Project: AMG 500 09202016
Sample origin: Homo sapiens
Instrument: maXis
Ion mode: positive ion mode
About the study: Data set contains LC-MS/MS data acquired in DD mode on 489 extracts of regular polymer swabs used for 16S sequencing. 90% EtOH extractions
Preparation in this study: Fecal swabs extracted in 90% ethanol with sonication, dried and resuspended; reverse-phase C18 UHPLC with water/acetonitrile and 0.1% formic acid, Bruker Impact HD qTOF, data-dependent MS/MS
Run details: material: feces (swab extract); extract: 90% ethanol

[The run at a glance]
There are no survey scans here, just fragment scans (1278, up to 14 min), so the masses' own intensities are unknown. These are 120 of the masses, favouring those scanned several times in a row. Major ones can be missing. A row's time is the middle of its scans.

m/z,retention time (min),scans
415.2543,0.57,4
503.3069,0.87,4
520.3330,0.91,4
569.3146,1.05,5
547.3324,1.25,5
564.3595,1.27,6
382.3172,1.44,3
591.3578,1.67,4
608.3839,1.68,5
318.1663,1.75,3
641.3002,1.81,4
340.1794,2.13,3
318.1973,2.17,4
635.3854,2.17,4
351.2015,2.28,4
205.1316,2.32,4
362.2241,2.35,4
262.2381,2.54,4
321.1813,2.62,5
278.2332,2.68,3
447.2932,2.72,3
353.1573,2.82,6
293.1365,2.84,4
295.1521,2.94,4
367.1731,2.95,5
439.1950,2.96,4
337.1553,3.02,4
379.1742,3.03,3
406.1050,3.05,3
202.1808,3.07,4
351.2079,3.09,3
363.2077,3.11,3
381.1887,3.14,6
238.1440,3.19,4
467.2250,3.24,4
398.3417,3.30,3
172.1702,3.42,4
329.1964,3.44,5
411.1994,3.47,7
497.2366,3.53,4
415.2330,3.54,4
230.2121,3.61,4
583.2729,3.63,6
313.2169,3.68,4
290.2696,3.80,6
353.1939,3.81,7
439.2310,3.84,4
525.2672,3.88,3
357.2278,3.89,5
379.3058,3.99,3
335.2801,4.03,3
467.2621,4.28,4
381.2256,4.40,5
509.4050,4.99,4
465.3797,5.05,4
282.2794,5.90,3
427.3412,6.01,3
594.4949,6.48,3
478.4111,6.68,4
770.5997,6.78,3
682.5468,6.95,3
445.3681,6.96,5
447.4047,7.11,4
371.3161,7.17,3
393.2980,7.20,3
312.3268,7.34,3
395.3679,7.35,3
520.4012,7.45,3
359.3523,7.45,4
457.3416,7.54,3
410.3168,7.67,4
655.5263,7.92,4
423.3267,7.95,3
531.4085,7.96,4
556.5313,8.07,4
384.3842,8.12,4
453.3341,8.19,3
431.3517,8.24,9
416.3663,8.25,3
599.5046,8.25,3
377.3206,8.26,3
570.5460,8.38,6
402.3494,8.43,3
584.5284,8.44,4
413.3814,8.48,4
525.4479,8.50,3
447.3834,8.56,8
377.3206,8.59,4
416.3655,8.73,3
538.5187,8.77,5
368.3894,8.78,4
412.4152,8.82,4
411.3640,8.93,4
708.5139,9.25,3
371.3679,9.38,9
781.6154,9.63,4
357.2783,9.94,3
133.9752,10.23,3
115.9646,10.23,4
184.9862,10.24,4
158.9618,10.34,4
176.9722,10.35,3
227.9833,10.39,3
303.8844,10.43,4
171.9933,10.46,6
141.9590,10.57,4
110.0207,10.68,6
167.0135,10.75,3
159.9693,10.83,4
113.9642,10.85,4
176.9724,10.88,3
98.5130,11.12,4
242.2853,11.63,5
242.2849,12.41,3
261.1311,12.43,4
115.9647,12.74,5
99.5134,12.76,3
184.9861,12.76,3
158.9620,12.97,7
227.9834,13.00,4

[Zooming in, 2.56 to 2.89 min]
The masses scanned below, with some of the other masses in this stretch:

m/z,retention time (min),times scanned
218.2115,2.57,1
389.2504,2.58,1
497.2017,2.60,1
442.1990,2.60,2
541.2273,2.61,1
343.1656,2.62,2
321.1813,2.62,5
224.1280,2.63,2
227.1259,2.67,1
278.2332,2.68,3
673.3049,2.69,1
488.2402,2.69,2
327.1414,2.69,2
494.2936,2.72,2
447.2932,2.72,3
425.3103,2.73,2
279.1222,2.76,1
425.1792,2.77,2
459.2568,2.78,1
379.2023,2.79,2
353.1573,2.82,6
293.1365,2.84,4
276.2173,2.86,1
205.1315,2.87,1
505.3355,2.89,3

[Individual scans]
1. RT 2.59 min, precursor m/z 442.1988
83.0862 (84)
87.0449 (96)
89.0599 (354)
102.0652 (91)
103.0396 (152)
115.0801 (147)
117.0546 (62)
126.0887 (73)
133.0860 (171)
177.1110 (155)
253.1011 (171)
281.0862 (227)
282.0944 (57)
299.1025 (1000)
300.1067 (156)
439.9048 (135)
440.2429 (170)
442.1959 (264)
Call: Low-mass fragments fit 117.0546 C5H9O3+, 103.0396 C4H7O3+, 89.0599 C4H9O2+, 87.0449 C4H7O2+, 83.0862 C6H11+. No confident formula. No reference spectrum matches.

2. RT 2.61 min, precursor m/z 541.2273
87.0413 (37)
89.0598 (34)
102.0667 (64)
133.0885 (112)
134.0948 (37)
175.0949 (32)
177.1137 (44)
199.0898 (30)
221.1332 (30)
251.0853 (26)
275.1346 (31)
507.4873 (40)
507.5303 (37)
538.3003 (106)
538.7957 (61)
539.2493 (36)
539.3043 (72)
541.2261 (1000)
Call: Low-mass fragments fit 89.0598 C4H9O2+. No confident formula. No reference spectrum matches.

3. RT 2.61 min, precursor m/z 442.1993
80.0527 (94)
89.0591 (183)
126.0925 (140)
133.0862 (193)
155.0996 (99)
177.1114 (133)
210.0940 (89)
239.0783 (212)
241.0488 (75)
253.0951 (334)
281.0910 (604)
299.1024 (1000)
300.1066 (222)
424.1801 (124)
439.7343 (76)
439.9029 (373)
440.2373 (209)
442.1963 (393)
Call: Low-mass fragments fit 126.0925 C7H12NO+, 89.0591 C4H9O2+. No confident formula. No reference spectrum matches.

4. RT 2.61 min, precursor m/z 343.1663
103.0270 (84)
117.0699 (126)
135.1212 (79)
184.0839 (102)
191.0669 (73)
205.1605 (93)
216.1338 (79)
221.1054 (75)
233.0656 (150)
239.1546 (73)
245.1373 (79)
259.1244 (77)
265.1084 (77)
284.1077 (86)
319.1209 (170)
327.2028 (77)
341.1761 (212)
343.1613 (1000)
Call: Low-mass fragments fit 117.0699 C9H9+. No confident formula. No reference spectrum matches.

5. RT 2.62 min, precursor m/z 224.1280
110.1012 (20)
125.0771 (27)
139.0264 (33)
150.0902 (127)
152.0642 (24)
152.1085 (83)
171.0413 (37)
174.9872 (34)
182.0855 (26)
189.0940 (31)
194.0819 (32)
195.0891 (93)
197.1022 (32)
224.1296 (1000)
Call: Tentative composition C12H18NO3+.

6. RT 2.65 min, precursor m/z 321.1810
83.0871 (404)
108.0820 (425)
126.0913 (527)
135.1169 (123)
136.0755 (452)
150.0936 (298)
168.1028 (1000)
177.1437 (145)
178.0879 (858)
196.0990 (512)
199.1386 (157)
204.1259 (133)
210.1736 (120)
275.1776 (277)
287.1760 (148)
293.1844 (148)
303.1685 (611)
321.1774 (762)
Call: Mass differences fit CH2O2 to 275.1776. Low-mass fragments fit 135.1169 C10H15+, 108.0820 C7H10N+. No confident formula. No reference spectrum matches.

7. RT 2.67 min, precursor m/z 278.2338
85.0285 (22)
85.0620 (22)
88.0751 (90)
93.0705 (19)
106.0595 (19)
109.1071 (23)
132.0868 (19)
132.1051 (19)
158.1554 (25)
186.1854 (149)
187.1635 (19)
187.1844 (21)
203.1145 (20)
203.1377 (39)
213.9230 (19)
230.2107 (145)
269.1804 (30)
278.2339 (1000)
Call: The ion is C14H32NO4+. This scan alone may not settle the call.
Possible structures for C14H31NO4 [M+H]+ (probability):
3-[2,3-dihydroxypropyl(octyl)amino]propane-1,2-diol, CCCCCCCCN(CC(O)CO)CC(O)CO 18%
CCCCCCCC[N+]([O-])(CCO)CCOCCO (in silico) 12%
not listed 70%
Peak assignments:
278.2339: precursor
230.2107: C13H28NO2+ (CH4O2 lost)
186.1854: C11H24NO+ (C3H8O3 lost)
158.1554: C9H20NO+
93.0705: C7H9+
88.0751: C4H10NO+
85.0285: C4H5O2+

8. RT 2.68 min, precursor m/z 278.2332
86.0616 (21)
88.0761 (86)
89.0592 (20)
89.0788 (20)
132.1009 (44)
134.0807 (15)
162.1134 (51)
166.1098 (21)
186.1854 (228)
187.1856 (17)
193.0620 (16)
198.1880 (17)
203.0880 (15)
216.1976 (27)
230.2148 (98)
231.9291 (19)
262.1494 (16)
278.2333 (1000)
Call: Tentative composition C14H32NO4+.
Peak assignments:
278.2333: precursor
216.1976: C12H26NO2+ (C2H6O2 lost)
186.1854: C11H24NO+ (C3H8O3 lost)
162.1134: C7H16NO3+
134.0807: C5H12NO3+
88.0761: C4H10NO+

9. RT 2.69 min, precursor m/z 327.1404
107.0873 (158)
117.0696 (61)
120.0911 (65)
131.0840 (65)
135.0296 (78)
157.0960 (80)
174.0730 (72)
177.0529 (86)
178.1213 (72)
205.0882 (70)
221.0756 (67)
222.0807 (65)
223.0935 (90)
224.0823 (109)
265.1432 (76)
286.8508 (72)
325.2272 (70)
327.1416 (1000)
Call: Low-mass fragments fit 117.0696 C9H9+. No confident formula. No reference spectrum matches.

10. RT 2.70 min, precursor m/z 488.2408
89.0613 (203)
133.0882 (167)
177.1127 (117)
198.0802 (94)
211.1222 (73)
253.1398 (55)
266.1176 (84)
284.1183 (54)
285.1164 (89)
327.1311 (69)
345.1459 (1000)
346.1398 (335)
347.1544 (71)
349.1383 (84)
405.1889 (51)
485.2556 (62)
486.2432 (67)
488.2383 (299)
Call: Tentative composition C25H34N3O7+. This scan alone may not settle the call.
Peak assignments:
488.2383: precursor
349.1383: C17H21N2O6+
346.1398: C17H20N3O5+
345.1459: C18H21N2O5+
266.1176: C17H16NO2+
253.1398: C9H21N2O6+
211.1222: C14H15N2+

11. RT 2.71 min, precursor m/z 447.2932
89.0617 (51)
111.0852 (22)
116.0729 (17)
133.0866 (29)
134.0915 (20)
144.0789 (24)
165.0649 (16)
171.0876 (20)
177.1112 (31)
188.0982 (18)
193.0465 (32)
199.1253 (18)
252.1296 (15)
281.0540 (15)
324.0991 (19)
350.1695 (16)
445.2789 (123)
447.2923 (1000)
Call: Low-mass fragments fit 171.0876 C6H11N4O2+. No confident formula. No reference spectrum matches.

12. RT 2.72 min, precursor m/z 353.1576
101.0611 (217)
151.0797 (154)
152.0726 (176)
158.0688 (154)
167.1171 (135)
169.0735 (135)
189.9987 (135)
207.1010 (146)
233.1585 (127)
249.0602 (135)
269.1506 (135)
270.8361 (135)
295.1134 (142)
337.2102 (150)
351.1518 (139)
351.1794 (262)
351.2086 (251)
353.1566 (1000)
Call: Tentative composition C16H26NaO7+. This scan alone may not settle the call. Some main peaks are unassigned, so the spectrum may be mixed.

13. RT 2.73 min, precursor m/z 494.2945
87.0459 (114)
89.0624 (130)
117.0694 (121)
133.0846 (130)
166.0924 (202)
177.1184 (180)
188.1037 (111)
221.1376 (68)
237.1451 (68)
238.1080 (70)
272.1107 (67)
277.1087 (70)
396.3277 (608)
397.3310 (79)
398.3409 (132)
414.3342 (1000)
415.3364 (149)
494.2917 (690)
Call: Tentative composition C27H44NO5S+. This scan alone may not settle the call.

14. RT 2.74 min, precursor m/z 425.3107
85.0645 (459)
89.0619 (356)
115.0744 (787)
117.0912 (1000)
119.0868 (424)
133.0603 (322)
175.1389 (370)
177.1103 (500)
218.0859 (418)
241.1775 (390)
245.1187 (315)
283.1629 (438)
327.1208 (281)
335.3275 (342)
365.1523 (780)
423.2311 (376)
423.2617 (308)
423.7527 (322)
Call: Tentatively PPG (7), CC(O)COC(C)COC(C)COC(C)COC(C)COC(C)COC(C)CO (C21H44O8, [M+H]+).

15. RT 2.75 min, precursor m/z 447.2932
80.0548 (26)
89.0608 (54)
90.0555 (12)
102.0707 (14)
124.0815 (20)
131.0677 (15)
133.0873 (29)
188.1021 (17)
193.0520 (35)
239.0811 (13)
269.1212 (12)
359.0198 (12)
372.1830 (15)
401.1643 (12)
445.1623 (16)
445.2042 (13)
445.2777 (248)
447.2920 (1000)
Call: Comes out with scan 14, and together they fit one molecule, C21H44O8, as [M+H]+ there and [M+Na]+ here. Going by this scan only: Low-mass fragments fit 133.0873 C6H13O3+, 89.0608 C4H9O2+. No confident formula. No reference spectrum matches.

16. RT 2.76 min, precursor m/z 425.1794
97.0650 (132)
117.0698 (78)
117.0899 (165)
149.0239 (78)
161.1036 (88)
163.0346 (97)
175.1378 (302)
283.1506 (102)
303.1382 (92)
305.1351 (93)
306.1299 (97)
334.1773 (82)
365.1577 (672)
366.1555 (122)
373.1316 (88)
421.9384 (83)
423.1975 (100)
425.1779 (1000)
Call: Mass differences fit C2H4O2 to 365.1577. Low-mass fragments fit 117.0698 C9H9+. No confident formula. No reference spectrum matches.

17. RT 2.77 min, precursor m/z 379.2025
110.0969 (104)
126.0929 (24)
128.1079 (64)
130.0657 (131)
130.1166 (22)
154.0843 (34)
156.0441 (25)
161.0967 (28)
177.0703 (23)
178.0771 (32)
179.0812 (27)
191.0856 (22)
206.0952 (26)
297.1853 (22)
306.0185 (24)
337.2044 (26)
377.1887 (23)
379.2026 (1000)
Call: Ion C23H27N2O3+, likely [M+H]+ of C23H26N2O3; structure open. This scan alone may not settle the call.
Possible structures for C23H26N2O3 [M+H]+ (probability):
4R-Hydroxy solifenacin, O=C(OC1CN2CCC1CC2)N1CC(O)c2ccccc2C1c1ccccc1 9%
O=C(OC1CN2CCC1CC2)N1CCc2ccccc2C1c1cccc(O)c1 (in silico) 3%
not listed 88%
Peak assignments:
379.2026: precursor
337.2044: C22H27NO2+•
297.1853: C20H25O2+ (C3H2N2O lost)
206.0952: C12H14O3+•
191.0856: C15H11+
179.0812: C9H11N2O2+
178.0771: C14H10+•
177.0703: C14H9+
161.0967: C11H13O+
156.0441: C10H6NO+
130.0657: C9H8N+
128.1079: C7H14NO+
110.0969: C7H12N+

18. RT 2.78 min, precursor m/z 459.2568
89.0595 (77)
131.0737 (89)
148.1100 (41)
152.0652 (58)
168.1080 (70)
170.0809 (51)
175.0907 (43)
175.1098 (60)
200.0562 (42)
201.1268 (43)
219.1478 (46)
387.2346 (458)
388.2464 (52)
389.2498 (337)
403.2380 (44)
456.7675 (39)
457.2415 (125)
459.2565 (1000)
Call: Low-mass fragments fit 89.0595 C4H9O2+. No confident formula. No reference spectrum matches.

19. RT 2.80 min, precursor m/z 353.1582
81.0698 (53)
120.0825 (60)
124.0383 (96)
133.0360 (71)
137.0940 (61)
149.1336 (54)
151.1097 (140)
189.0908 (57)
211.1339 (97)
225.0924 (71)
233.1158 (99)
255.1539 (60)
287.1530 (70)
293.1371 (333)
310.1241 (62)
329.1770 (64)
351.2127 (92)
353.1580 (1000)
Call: Mass differences fit C2H4O2 to 293.1371. Low-mass fragments fit 149.1336 C11H17+, 81.0698 C6H9+. No confident formula. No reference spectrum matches.

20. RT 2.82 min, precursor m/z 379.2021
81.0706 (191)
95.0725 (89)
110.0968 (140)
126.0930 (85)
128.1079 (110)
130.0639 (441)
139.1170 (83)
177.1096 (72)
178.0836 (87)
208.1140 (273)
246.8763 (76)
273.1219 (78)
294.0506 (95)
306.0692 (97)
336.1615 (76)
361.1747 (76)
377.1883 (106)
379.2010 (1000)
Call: Ion C23H27N2O3+, likely [M+H]+ of C23H26N2O3; structure open.

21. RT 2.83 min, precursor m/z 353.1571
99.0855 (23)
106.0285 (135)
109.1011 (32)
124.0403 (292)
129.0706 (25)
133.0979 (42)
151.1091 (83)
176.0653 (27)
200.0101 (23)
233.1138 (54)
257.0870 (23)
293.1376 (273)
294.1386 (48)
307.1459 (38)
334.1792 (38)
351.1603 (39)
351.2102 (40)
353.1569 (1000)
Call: Tentative composition C16H26NaO7+. This scan alone may not settle the call.

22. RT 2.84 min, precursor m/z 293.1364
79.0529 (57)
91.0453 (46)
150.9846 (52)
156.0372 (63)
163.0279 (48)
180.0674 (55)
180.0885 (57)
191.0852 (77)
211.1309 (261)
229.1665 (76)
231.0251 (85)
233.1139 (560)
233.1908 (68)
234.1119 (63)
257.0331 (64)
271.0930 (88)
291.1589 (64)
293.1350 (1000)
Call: Tentative composition C14H22NaO5+. This scan alone may not settle the call.

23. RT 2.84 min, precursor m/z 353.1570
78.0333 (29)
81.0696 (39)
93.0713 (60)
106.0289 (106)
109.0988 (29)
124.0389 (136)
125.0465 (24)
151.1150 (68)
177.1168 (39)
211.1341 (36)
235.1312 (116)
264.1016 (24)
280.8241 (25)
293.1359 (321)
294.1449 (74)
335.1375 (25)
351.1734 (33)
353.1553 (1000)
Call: Mass differences fit C2H4O2 to 293.1359. Low-mass fragments fit 81.0696 C6H9+, 78.0333 C5H4N+. No confident formula. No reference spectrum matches.

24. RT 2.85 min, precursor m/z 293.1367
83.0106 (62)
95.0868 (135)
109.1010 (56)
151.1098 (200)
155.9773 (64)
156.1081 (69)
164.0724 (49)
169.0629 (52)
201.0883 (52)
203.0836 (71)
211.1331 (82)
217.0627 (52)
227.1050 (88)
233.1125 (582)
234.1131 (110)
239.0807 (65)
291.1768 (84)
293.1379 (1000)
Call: Tentative composition C14H22NaO5+. This scan alone may not settle the call.

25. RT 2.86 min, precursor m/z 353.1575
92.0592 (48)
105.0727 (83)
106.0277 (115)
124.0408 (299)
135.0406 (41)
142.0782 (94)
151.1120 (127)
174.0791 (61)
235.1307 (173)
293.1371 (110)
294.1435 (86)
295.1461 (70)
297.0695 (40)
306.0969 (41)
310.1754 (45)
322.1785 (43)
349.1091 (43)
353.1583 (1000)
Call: Tentative composition C16H26NaO7+.

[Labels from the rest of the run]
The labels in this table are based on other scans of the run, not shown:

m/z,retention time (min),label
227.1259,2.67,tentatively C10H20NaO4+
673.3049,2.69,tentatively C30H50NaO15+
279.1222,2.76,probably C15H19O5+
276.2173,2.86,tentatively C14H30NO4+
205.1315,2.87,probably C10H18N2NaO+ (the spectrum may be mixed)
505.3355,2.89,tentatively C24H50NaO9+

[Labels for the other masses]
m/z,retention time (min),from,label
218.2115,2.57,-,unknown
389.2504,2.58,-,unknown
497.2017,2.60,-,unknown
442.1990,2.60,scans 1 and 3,unknown
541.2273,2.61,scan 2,unknown
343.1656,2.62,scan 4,unknown
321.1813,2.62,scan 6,unknown
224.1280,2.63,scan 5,tentatively C12H18NO3+
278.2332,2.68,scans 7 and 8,probably C14H32NO4+
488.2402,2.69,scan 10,tentatively C25H34N3O7+
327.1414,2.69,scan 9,unknown
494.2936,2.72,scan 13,tentatively C27H44NO5S+
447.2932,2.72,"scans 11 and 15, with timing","probably [M+Na]+ of the molecule that gives 425.3103 (tentatively PPG (7)), usually a lab contaminant"
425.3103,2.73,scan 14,"tentatively PPG (7), C21H44O8 [M+H]+, usually a lab contaminant"
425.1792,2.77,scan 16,unknown
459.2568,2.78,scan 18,unknown
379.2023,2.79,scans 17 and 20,probably C23H26N2O3 [M+H]+
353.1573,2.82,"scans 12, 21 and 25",tentatively C16H26NaO7+ (the spectrum may be mixed)
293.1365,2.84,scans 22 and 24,tentatively C14H22NaO5+

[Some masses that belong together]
- At 2.73 min, 2 masses probably come from one molecule, tentatively PPG (7) (C21H44O8), usually a lab contaminant: 425.3103 [M+H]+ and 447.2932 [M+Na]+.